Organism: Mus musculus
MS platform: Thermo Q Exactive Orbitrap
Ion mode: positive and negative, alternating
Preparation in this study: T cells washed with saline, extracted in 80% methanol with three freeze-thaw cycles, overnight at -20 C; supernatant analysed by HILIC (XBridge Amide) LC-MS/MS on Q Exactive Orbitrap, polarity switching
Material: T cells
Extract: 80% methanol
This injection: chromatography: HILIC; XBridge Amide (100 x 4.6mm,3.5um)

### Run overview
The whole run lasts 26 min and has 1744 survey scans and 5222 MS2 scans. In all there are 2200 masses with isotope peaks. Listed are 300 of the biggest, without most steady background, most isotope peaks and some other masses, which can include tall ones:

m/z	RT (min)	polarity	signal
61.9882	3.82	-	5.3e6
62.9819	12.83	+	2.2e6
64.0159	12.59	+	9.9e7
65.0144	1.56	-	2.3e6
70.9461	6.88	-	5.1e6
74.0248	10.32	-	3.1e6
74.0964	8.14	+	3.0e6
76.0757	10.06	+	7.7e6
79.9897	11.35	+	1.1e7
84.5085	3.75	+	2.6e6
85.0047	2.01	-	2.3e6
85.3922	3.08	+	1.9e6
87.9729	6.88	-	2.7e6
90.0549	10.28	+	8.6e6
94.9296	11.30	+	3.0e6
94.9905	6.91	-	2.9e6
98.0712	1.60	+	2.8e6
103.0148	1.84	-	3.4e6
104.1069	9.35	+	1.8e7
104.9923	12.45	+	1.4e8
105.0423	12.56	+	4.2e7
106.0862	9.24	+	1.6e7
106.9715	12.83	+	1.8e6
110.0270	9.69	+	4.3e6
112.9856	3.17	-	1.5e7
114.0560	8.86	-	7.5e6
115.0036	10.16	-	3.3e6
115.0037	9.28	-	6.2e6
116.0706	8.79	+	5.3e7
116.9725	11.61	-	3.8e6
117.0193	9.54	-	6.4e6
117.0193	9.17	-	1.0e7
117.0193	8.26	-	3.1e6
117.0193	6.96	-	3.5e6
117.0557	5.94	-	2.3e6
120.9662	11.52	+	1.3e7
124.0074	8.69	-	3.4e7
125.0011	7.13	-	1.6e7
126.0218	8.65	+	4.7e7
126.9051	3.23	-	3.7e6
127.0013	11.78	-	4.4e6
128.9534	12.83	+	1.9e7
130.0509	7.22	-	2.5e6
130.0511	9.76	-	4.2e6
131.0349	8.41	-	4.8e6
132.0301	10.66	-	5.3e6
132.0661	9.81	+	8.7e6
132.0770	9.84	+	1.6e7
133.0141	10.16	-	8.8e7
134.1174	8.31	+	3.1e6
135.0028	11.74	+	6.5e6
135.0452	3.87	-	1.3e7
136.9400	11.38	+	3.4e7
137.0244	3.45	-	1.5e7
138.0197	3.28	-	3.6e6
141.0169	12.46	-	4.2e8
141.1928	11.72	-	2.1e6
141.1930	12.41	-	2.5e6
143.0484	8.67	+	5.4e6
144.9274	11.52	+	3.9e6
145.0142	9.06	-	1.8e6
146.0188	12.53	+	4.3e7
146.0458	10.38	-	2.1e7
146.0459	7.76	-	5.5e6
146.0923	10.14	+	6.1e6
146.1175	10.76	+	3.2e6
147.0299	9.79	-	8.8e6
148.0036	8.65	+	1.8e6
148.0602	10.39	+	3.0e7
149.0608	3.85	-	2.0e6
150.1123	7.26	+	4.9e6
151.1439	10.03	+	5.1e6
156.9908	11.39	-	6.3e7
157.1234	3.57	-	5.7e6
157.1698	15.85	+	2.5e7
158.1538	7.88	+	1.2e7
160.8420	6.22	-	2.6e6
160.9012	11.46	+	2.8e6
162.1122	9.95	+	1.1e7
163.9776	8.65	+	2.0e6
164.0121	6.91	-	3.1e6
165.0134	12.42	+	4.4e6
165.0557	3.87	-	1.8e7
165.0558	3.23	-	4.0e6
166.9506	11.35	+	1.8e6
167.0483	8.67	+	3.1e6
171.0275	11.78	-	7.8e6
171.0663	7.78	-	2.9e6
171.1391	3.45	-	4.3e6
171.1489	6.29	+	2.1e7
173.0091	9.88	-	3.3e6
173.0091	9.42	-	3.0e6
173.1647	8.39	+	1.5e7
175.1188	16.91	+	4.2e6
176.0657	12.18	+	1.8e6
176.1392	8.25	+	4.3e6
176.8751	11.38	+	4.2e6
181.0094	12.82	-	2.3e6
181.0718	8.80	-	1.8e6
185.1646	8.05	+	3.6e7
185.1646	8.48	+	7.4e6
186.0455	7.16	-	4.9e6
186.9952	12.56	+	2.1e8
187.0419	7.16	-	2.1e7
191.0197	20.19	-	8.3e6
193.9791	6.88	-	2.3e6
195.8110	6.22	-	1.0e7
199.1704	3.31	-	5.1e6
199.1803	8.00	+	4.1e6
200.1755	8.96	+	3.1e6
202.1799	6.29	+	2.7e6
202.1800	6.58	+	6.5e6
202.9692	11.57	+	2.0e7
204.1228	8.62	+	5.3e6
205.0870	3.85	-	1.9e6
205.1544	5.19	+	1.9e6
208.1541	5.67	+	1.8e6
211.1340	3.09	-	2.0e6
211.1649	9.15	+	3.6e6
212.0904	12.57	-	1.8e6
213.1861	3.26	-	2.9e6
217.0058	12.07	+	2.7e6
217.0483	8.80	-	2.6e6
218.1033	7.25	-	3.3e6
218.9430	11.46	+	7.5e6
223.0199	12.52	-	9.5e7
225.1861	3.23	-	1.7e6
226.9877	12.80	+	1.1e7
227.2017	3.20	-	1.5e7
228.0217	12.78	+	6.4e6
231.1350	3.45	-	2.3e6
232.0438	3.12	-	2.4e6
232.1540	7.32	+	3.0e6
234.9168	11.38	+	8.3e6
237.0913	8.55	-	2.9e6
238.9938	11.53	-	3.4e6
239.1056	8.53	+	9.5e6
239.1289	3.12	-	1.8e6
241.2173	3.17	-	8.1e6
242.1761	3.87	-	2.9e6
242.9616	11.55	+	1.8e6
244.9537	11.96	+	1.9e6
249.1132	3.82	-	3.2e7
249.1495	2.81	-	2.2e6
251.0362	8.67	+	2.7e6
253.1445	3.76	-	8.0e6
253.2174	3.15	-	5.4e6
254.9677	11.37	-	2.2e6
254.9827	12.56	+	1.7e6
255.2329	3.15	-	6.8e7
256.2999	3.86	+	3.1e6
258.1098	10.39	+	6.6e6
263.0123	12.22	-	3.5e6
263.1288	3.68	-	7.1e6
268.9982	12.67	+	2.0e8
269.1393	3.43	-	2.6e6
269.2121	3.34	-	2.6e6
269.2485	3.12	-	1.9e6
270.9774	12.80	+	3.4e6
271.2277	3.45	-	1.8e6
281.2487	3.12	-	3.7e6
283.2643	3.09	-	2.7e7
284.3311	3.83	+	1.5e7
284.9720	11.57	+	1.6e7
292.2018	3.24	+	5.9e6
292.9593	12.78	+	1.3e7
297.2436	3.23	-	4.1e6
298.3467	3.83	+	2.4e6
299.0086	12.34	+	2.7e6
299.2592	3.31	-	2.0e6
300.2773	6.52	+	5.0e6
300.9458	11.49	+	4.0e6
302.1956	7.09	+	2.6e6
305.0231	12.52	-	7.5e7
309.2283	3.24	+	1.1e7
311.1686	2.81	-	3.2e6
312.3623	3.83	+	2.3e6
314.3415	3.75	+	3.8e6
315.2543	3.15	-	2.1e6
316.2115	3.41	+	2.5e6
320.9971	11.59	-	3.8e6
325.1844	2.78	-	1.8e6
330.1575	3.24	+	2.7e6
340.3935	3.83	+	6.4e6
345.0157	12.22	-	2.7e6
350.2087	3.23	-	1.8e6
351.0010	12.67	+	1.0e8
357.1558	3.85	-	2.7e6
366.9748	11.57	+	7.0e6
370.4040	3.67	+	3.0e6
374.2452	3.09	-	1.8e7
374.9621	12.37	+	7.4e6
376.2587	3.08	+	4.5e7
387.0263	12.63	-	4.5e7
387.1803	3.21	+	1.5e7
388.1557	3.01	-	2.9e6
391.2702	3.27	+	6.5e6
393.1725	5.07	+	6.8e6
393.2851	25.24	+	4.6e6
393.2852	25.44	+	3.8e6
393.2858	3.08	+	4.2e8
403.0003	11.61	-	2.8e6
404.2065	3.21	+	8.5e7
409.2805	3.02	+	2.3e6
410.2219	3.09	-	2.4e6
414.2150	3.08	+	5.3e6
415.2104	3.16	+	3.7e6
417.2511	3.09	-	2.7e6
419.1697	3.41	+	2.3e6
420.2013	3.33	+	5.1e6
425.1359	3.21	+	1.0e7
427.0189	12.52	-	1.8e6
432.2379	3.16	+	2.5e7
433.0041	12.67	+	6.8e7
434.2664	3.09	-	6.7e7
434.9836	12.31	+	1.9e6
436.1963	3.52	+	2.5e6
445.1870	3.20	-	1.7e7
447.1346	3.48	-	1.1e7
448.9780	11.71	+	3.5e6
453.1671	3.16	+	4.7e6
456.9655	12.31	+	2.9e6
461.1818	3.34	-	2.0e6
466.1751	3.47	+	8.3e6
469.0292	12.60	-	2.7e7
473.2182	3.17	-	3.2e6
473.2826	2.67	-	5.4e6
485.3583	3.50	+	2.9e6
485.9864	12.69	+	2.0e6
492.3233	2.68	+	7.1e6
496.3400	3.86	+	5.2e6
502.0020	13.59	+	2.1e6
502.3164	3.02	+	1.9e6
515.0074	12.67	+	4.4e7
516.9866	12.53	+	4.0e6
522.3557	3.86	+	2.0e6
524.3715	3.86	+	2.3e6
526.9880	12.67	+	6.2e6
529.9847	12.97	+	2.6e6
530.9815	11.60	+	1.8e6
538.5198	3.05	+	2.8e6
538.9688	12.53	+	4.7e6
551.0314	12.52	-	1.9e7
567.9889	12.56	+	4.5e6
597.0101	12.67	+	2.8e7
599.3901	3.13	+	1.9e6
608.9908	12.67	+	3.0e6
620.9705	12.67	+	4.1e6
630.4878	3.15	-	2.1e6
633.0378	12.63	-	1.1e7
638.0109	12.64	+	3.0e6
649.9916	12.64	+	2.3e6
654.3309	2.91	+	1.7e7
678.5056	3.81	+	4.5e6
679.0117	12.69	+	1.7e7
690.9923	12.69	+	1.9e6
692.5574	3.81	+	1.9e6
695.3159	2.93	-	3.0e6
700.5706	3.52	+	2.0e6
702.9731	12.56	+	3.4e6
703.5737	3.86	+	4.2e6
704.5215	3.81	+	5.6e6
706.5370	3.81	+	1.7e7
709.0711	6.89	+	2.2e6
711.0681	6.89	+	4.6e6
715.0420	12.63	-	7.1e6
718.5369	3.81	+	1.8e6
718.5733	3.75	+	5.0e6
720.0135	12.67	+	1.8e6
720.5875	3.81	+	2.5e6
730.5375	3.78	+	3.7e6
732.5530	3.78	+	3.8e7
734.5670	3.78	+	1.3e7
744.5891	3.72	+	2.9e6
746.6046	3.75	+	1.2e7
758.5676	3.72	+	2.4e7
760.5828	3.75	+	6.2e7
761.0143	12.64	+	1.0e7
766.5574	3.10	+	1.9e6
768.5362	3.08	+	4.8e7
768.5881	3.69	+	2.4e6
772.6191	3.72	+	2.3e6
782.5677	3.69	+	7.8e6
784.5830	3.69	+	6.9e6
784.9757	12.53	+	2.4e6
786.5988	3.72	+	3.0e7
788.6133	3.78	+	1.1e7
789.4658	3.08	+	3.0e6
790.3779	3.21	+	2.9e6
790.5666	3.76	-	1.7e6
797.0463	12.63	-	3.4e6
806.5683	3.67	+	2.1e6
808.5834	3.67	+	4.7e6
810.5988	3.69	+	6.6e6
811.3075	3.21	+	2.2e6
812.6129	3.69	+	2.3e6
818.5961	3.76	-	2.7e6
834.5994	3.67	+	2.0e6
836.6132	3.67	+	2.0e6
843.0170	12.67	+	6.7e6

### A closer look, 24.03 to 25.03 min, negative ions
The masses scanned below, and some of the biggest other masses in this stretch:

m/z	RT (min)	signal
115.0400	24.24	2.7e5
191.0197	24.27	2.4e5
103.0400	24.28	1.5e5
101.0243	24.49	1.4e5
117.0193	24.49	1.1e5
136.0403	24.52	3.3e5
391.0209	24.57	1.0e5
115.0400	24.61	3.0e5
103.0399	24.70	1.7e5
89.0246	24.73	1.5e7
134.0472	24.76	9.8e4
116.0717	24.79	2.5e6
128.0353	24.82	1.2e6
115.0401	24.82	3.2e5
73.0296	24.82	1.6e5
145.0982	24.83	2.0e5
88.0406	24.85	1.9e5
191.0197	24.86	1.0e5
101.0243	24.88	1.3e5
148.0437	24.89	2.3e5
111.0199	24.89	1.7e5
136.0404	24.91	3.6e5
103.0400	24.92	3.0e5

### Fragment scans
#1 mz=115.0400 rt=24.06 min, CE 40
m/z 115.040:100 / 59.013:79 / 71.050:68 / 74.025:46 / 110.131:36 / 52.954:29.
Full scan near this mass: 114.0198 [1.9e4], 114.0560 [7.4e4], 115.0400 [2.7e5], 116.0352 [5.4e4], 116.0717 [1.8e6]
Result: Composition C5H7O3-; not identified further.
Peaks:
- 115.040 C5H7O3- precursor
- 71.050 C4H7O- (CO2 lost)
- 59.013 C2H3O2- (C3H4O lost)

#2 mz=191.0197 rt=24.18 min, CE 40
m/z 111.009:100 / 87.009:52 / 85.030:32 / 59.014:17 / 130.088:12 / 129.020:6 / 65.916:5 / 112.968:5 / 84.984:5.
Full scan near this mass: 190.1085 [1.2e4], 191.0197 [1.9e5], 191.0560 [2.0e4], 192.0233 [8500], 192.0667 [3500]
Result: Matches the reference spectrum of Citric acid. Formula C6H8O7, ion [M-H]-, structure OC(=O)C(O)(CC(=O)O)CC(=O)O.
Peaks:
- 129.020 C5H5O4- (CH2O3 lost)
- 111.009 C5H3O3- (CH4O4 lost)
- 87.009 C3H3O3- (C3H4O4 lost)
- 85.030 C4H5O2- (C2H2O5 lost)
- 59.014 C2H3O2- acetate or sugar cross-ring ion

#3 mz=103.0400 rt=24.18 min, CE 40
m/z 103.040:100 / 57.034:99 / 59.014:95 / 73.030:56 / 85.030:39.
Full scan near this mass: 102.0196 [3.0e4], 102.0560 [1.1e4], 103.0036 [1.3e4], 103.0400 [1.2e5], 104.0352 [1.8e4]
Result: Composition C4H7O3-; not identified further.
Peaks:
- 103.040 C4H7O3- precursor
- 85.030 C4H5O2- (H2O lost)
- 73.030 C3H5O2- (CH2O lost)
- 59.014 C2H3O2- (C2H4O lost)
- 57.034 C3H5O- (CH2O2 lost)

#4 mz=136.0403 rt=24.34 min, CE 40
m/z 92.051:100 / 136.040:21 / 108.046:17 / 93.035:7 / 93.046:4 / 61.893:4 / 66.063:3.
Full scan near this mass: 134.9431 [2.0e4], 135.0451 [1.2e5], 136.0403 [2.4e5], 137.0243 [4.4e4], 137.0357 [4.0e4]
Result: Likely formula C7H7NO2 ([M-H]-, ion C7H6NO2-).
Candidates for C7H7NO2 [M-H]-, with the chance of each:
- 2-Aminobenzoic acid, Nc1ccccc1C(=O)O (0.05)
- N-hydroxy-N-phenylformamide, O=CN(O)c1ccccc1 (0.03)
- 4-aminobenzoic acid, Nc1ccc(C(=O)O)cc1 (0.03)
- something else (0.89)
Peaks:
- 136.040 C7H6NO2- precursor
- 108.046 C6H6NO- (CO lost)
- 93.035 C6H5O- (HNCO lost)
- 92.051 C6H6N- (CO2 lost)

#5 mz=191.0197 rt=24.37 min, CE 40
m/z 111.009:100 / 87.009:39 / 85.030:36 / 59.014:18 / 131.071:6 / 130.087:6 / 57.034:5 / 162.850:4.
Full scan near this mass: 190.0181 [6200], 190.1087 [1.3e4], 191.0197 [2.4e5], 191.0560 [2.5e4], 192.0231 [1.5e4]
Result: Neutral formula C6H8O7 ([M-H]-); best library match Citric acid, SMILES O=C(O)CC(O)(CC(=O)O)C(=O)O.
Peaks:
- 111.009 C5H3O3- (CH4O4 lost)
- 87.009 C3H3O3- (C3H4O4 lost)
- 85.030 C4H5O2- (C2H2O5 lost)
- 59.014 C2H3O2- acetate or sugar cross-ring ion
- 57.034 C3H5O- (C3H2O6 lost)

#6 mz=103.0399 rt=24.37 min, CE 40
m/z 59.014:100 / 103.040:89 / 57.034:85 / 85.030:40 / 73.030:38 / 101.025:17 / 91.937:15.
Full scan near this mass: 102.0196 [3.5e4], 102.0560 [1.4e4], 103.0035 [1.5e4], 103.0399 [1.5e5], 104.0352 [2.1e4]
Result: Composition C4H7O3-; not identified further.
Peaks:
- 103.040 C4H7O3- precursor
- 85.030 C4H5O2- (H2O lost)
- 73.030 C3H5O2- (CH2O lost)
- 59.014 C2H3O2- (C2H4O lost)
- 57.034 C3H5O- (CH2O2 lost)

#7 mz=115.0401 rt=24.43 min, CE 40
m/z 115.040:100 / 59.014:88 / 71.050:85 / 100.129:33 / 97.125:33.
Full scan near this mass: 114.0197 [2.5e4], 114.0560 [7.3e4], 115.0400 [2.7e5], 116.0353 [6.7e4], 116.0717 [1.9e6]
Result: Composition C5H7O3-; not identified further.
Peaks:
- 115.040 C5H7O3- precursor
- 71.050 C4H7O- (CO2 lost)
- 59.014 C2H3O2- (C3H4O lost)

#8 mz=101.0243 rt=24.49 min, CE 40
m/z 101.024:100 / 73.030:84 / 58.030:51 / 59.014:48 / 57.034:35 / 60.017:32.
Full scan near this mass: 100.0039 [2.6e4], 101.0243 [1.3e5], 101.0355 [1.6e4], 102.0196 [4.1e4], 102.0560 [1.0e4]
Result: Likely formula C4H6O3 ([M-H]-, ion C4H5O3-).
Candidates for C4H6O3 [M-H]-, with the chance of each:
- 2-Oxobutyric acid, CCC(=O)C(=O)O (0.41)
- 2,5-dihydrofuran-2,4-diol, OC1=CC(O)OC1 (0.03)
- something else (0.56)
Peaks:
- 101.024 C4H5O3- precursor
- 73.030 C3H5O2- (CO lost)
- 59.014 C2H3O2- (C2H2O lost)
- 57.034 C3H5O- (CO2 lost)

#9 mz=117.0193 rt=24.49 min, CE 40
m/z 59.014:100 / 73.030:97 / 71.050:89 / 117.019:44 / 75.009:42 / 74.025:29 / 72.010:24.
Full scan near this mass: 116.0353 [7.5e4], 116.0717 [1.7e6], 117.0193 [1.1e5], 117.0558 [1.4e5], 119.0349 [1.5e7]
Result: Composition C4H5O4-; not identified further.
Peaks:
- 117.019 C4H5O4- precursor
- 75.009 C2H3O3- (C2H2O lost)
- 73.030 C3H5O2- (CO2 lost)
- 59.014 C2H3O2- (C2H2O2 lost)

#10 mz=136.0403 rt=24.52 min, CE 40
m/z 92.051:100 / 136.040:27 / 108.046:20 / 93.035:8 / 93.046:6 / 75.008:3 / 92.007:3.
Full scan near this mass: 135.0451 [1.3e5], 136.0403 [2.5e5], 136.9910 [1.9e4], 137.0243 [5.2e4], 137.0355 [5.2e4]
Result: Likely formula C7H7NO2 ([M-H]-, ion C7H6NO2-).
Candidates for C7H7NO2 [M-H]-, with the chance of each:
- 2-Aminobenzoic acid, Nc1ccccc1C(=O)O (0.05)
- N-hydroxy-N-phenylformamide, O=CN(O)c1ccccc1 (0.03)
- 4-aminobenzoic acid, Nc1ccc(C(=O)O)cc1 (0.03)
- something else (0.89)
Peaks:
- 136.040 C7H6NO2- precursor
- 108.046 C6H6NO- (CO lost)
- 93.035 C6H5O- (HNCO lost)
- 92.051 C6H6N- (CO2 lost)

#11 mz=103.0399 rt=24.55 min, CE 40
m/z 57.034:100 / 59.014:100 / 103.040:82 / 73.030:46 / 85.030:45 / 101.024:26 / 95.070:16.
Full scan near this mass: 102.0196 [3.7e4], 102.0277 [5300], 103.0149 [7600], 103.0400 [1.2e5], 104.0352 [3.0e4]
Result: Composition C4H7O3-; not identified further.
Peaks:
- 103.040 C4H7O3- precursor
- 85.030 C4H5O2- (H2O lost)
- 73.030 C3H5O2- (CH2O lost)
- 59.014 C2H3O2- (C2H4O lost)
- 57.034 C3H5O- (CH2O2 lost)

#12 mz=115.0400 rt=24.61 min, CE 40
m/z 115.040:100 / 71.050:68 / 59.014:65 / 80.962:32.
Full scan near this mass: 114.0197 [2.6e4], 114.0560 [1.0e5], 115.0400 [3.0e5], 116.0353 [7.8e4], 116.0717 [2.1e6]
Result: Composition C5H7O3-; not identified further.
Peaks:
- 115.040 C5H7O3- precursor
- 71.050 C4H7O- (CO2 lost)
- 59.014 C2H3O2- (C3H4O lost)

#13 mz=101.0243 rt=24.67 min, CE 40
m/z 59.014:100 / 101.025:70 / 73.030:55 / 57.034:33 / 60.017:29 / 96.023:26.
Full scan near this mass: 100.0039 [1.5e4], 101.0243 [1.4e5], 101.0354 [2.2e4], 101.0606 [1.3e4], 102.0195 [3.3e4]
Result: Likely formula C4H6O3 ([M-H]-, ion C4H5O3-).
Candidates for C4H6O3 [M-H]-, with the chance of each:
- 2-Oxobutyric acid, CCC(=O)C(=O)O (0.06)
- 3-hydroxybut-2-enoic acid, CC(O)=CC(=O)O (0.06)
- Methylmalonic acid semialdehyde, CC(C=O)C(=O)O (0.04)
- something else (0.84)
Peaks:
- 101.025 C4H5O3- precursor
- 73.030 C3H5O2- (CO lost)
- 59.014 C2H3O2- (C2H2O lost)
- 57.034 C3H5O- (CO2 lost)

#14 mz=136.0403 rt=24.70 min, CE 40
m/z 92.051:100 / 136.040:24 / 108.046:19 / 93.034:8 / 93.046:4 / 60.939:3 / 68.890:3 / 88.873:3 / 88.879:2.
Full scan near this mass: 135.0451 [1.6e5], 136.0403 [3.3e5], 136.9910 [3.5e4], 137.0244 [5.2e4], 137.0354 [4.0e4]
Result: Likely formula C7H7NO2 ([M-H]-, ion C7H6NO2-).
Candidates for C7H7NO2 [M-H]-, with the chance of each:
- 2-Aminobenzoic acid, Nc1ccccc1C(=O)O (0.05)
- N-hydroxy-N-phenylformamide, O=CN(O)c1ccccc1 (0.03)
- 4-aminobenzoic acid, Nc1ccc(C(=O)O)cc1 (0.03)
- something else (0.89)
Peaks:
- 136.040 C7H6NO2- precursor
- 108.046 C6H6NO- (CO lost)
- 93.034 C6H5O- (HNCO lost)
- 92.051 C6H6N- (CO2 lost)

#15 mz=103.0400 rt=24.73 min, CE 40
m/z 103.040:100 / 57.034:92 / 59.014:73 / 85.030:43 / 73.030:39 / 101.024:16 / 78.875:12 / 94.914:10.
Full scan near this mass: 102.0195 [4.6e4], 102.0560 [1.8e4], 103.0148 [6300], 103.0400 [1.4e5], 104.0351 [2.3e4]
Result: Composition C4H7O3-; not identified further.
Peaks:
- 103.040 C4H7O3- precursor
- 85.030 C4H5O2- (H2O lost)
- 73.030 C3H5O2- (CH2O lost)
- 59.014 C2H3O2- (C2H4O lost)
- 57.034 C3H5O- (CH2O2 lost)

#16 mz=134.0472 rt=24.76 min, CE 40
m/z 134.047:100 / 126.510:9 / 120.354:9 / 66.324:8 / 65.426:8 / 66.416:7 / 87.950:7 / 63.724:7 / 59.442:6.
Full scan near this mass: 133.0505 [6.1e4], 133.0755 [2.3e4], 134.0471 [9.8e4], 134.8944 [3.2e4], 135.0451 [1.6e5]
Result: Composition C5H4N5-; not identified further. A better scan would help confirm this.

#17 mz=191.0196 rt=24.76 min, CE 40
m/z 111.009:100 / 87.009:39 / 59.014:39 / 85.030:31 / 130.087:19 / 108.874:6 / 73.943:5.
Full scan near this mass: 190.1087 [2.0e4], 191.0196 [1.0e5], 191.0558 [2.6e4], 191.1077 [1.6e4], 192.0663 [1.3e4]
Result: Likely Citric acid, O=C(O)CC(O)(CC(=O)O)C(=O)O (C6H8O7, [M-H]-).
Candidates for C6H8O7 [M-H]-, with the chance of each:
- Citric acid, O=C(O)CC(O)(CC(=O)O)C(=O)O (0.79)
- something else (0.21)
Peaks:
- 111.009 C5H3O3- (CH4O4 lost)
- 87.009 C3H3O3- (C3H4O4 lost)
- 85.030 C4H5O2- (C2H2O5 lost)
- 59.014 C2H3O2- acetate or sugar cross-ring ion

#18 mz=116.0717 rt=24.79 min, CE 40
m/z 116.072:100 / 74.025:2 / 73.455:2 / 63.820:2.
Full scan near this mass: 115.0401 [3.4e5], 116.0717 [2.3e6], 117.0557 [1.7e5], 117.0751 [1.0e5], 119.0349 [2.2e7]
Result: Composition C5H10NO2-; not identified further. A better scan would help confirm this.

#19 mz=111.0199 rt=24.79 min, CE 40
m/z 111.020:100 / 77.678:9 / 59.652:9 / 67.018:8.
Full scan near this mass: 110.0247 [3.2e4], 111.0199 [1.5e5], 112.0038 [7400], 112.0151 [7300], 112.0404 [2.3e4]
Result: Composition C4H3N2O2-; not identified further. A better scan would help confirm this.

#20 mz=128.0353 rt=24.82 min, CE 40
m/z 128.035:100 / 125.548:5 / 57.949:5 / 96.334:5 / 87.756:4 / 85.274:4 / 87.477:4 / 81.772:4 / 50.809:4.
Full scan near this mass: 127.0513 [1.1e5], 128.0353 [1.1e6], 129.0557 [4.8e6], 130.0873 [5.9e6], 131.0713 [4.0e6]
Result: Best ion formula, uncertain: C5H6NO3-. A better scan would help confirm this.

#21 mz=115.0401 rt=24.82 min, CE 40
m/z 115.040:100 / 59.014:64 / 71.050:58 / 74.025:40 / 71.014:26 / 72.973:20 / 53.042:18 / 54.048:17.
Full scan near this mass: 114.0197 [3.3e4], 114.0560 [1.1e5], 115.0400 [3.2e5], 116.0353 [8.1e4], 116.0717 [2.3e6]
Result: Composition C5H7O3-; not identified further.
Peaks:
- 115.040 C5H7O3- precursor
- 71.050 C4H7O- (CO2 lost)
- 71.014 C3H3O2- (C2H4O lost)
- 59.014 C2H3O2- (C3H4O lost)

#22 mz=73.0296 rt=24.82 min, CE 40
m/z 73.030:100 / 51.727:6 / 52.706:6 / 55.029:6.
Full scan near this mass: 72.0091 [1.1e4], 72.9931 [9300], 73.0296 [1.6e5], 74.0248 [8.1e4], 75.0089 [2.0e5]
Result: Best ion formula, uncertain: C3H5O2-. May be an in-source fragment.

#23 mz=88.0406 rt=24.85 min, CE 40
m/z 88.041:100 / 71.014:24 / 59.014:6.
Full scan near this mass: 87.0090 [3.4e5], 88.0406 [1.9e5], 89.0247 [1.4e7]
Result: Tentatively Alanine, CC(N)C(=O)O or a related isomer (C3H7NO2, [M-H]-).
Candidates for C3H7NO2 [M-H]-, with the chance of each:
- Alanine, CC(N)C(=O)O (0.41)
- beta-Alanine, NCCC(=O)O (0.06)
- something else (0.53)
Peaks:
- 88.041 C3H6NO2- precursor
- 71.014 C3H3O2- (NH3 lost)
- 59.014 C2H3O2- (CH3N lost)

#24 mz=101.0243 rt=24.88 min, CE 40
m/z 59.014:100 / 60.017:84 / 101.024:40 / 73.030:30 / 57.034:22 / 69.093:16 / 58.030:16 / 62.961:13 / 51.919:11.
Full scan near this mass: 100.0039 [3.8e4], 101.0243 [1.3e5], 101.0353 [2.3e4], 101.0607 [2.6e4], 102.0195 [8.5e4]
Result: Likely formula C4H6O3 ([M-H]-, ion C4H5O3-). A better scan would help confirm this.
Candidates for C4H6O3 [M-H]-, with the chance of each:
- 2-methylprop-2-eneperoxoic acid, C=C(C)C(=O)OO (0.27)
- but-2-eneperoxoic acid, CC=CC(=O)OO (0.06)
- oxido(3-oxobutan-2-ylidene)oxidanium, CC(=O)C(C)=[O+][O-] (0.03)
- something else (0.64)
Peaks:
- 101.024 C4H5O3- precursor
- 73.030 C3H5O2- (CO lost)
- 59.014 C2H3O2- (C2H2O lost)
- 57.034 C3H5O- (CO2 lost)

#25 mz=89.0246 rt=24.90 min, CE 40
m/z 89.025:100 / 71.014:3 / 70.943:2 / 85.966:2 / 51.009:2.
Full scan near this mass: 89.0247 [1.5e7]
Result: Best ion formula, uncertain: C3H5O3-.
Candidates for C3H6O3 [M-H]-, with the chance of each:
- Lactic acid, CC(O)C(=O)O (0.30)
- something else (0.70)
Peaks:
- 89.025 C3H5O3- precursor
- 71.014 C3H3O2- (H2O lost)

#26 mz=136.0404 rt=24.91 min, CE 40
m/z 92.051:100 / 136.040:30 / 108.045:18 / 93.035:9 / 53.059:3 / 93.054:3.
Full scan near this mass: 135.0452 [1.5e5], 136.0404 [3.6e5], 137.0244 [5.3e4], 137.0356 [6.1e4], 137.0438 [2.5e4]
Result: Likely formula C7H7NO2 ([M-H]-, ion C7H6NO2-).
Candidates for C7H7NO2 [M-H]-, with the chance of each:
- 2-Aminobenzoic acid, Nc1ccccc1C(=O)O (0.05)
- N-hydroxy-N-phenylformamide, O=CN(O)c1ccccc1 (0.03)
- 4-aminobenzoic acid, Nc1ccc(C(=O)O)cc1 (0.03)
- something else (0.89)
Peaks:
- 136.040 C7H6NO2- precursor
- 108.045 C6H6NO- (CO lost)
- 93.035 C6H5O- (HNCO lost)
- 92.051 C6H6N- (CO2 lost)

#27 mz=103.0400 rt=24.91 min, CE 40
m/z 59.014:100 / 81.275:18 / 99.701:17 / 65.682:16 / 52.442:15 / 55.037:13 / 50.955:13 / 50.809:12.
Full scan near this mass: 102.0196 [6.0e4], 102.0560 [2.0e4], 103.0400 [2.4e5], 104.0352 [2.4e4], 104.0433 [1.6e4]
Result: Composition C4H7O3-; not identified further. Much of the strong signal is not assigned to this ion.

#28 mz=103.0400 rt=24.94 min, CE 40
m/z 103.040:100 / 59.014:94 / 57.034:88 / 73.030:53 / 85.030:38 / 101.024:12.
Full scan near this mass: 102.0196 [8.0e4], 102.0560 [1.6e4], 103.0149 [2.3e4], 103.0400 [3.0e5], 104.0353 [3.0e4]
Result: Composition C4H7O3-; not identified further.
Peaks:
- 103.040 C4H7O3- precursor
- 85.030 C4H5O2- (H2O lost)
- 73.030 C3H5O2- (CH2O lost)
- 59.014 C2H3O2- (C2H4O lost)
- 57.034 C3H5O- (CH2O2 lost)

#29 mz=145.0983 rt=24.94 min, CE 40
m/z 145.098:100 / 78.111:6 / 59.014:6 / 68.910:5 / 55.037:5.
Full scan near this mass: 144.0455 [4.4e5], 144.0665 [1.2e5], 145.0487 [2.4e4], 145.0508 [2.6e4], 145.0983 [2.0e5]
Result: Composition C6H13N2O2-; not identified further. A better scan would help confirm this.

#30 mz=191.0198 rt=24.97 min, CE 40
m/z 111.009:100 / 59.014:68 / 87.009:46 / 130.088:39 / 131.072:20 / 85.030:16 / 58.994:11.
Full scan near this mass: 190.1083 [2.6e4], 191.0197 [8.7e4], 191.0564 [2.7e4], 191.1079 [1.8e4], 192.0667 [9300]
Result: Likely formula C6H8O7 ([M-H]-, ion C6H7O7-).
Candidates for C6H8O7 [M-H]-, with the chance of each:
- Citric acid, O=C(O)CC(O)(CC(=O)O)C(=O)O (0.21)
- Isocitric acid, O=C(O)CC(C(=O)O)C(O)C(=O)O (0.08)
- 2,3,4,5-tetrahydroxy-6-oxohex-2-enoic acid, O=CC(O)C(O)C(O)=C(O)C(=O)O (0.07)
- something else (0.64)
Peaks:
- 111.009 C5H3O3- (CH4O4 lost)
- 87.009 C3H3O3- (C3H4O4 lost)
- 85.030 C4H5O2- (C2H2O5 lost)
- 59.014 C2H3O2- (C4H4O5 lost)

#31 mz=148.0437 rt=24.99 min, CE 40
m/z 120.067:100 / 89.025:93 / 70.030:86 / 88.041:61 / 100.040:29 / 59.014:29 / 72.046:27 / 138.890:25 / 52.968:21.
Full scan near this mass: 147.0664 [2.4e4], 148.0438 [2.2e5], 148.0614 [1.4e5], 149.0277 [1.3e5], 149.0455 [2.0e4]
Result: Best ion formula, uncertain: C5H10NO2S-.

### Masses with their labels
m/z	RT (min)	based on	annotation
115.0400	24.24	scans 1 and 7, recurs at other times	C5H7O3- (perhaps background, or a peak's tail)
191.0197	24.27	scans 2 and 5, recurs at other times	putatively Citric acid, C6H8O7 [M-H]- (perhaps background, or a peak's tail)
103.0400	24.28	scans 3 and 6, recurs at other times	C4H7O3- (perhaps background, or a peak's tail)
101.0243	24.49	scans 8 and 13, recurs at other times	probably C4H6O3 [M-H]- (perhaps background, or a peak's tail)
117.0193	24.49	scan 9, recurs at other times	C4H5O4- (perhaps background, or a peak's tail)
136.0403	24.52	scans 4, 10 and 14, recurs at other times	probably C7H7NO2 [M-H]- (perhaps background, or a peak's tail)
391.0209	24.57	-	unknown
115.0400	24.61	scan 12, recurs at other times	C5H7O3- (perhaps background, or a peak's tail)
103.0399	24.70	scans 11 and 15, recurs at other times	C4H7O3- (perhaps background, or a peak's tail)
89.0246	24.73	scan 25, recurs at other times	tentatively C3H5O3- (perhaps background, or a peak's tail)
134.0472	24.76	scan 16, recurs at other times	probably C5H4N5- (perhaps background, or a peak's tail)
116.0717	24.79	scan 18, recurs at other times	probably C5H10NO2- (perhaps background, or a peak's tail)
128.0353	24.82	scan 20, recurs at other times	tentatively C5H6NO3- (perhaps background, or a peak's tail)
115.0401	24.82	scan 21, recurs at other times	C5H7O3- (perhaps background, or a peak's tail)
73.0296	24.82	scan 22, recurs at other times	tentatively C3H5O2- (perhaps background, or a peak's tail)
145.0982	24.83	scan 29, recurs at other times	probably C6H13N2O2- (perhaps background, or a peak's tail)
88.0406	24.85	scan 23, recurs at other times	tentatively Alanine or an isomer, C3H7NO2 [M-H]- (perhaps background, or a peak's tail)
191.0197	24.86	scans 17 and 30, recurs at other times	likely Citric acid, C6H8O7 [M-H]- (perhaps background, or a peak's tail)
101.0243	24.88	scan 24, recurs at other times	probably C4H6O3 [M-H]- (perhaps background, or a peak's tail)
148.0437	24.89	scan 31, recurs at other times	tentatively C5H10NO2S- (perhaps background, or a peak's tail)
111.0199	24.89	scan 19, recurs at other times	probably C4H3N2O2- (perhaps background, or a peak's tail)
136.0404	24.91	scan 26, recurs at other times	probably C7H7NO2 [M-H]- (perhaps background, or a peak's tail)
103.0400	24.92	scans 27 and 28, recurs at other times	probably C4H7O3- (the spectrum may be mixed) (perhaps background, or a peak's tail)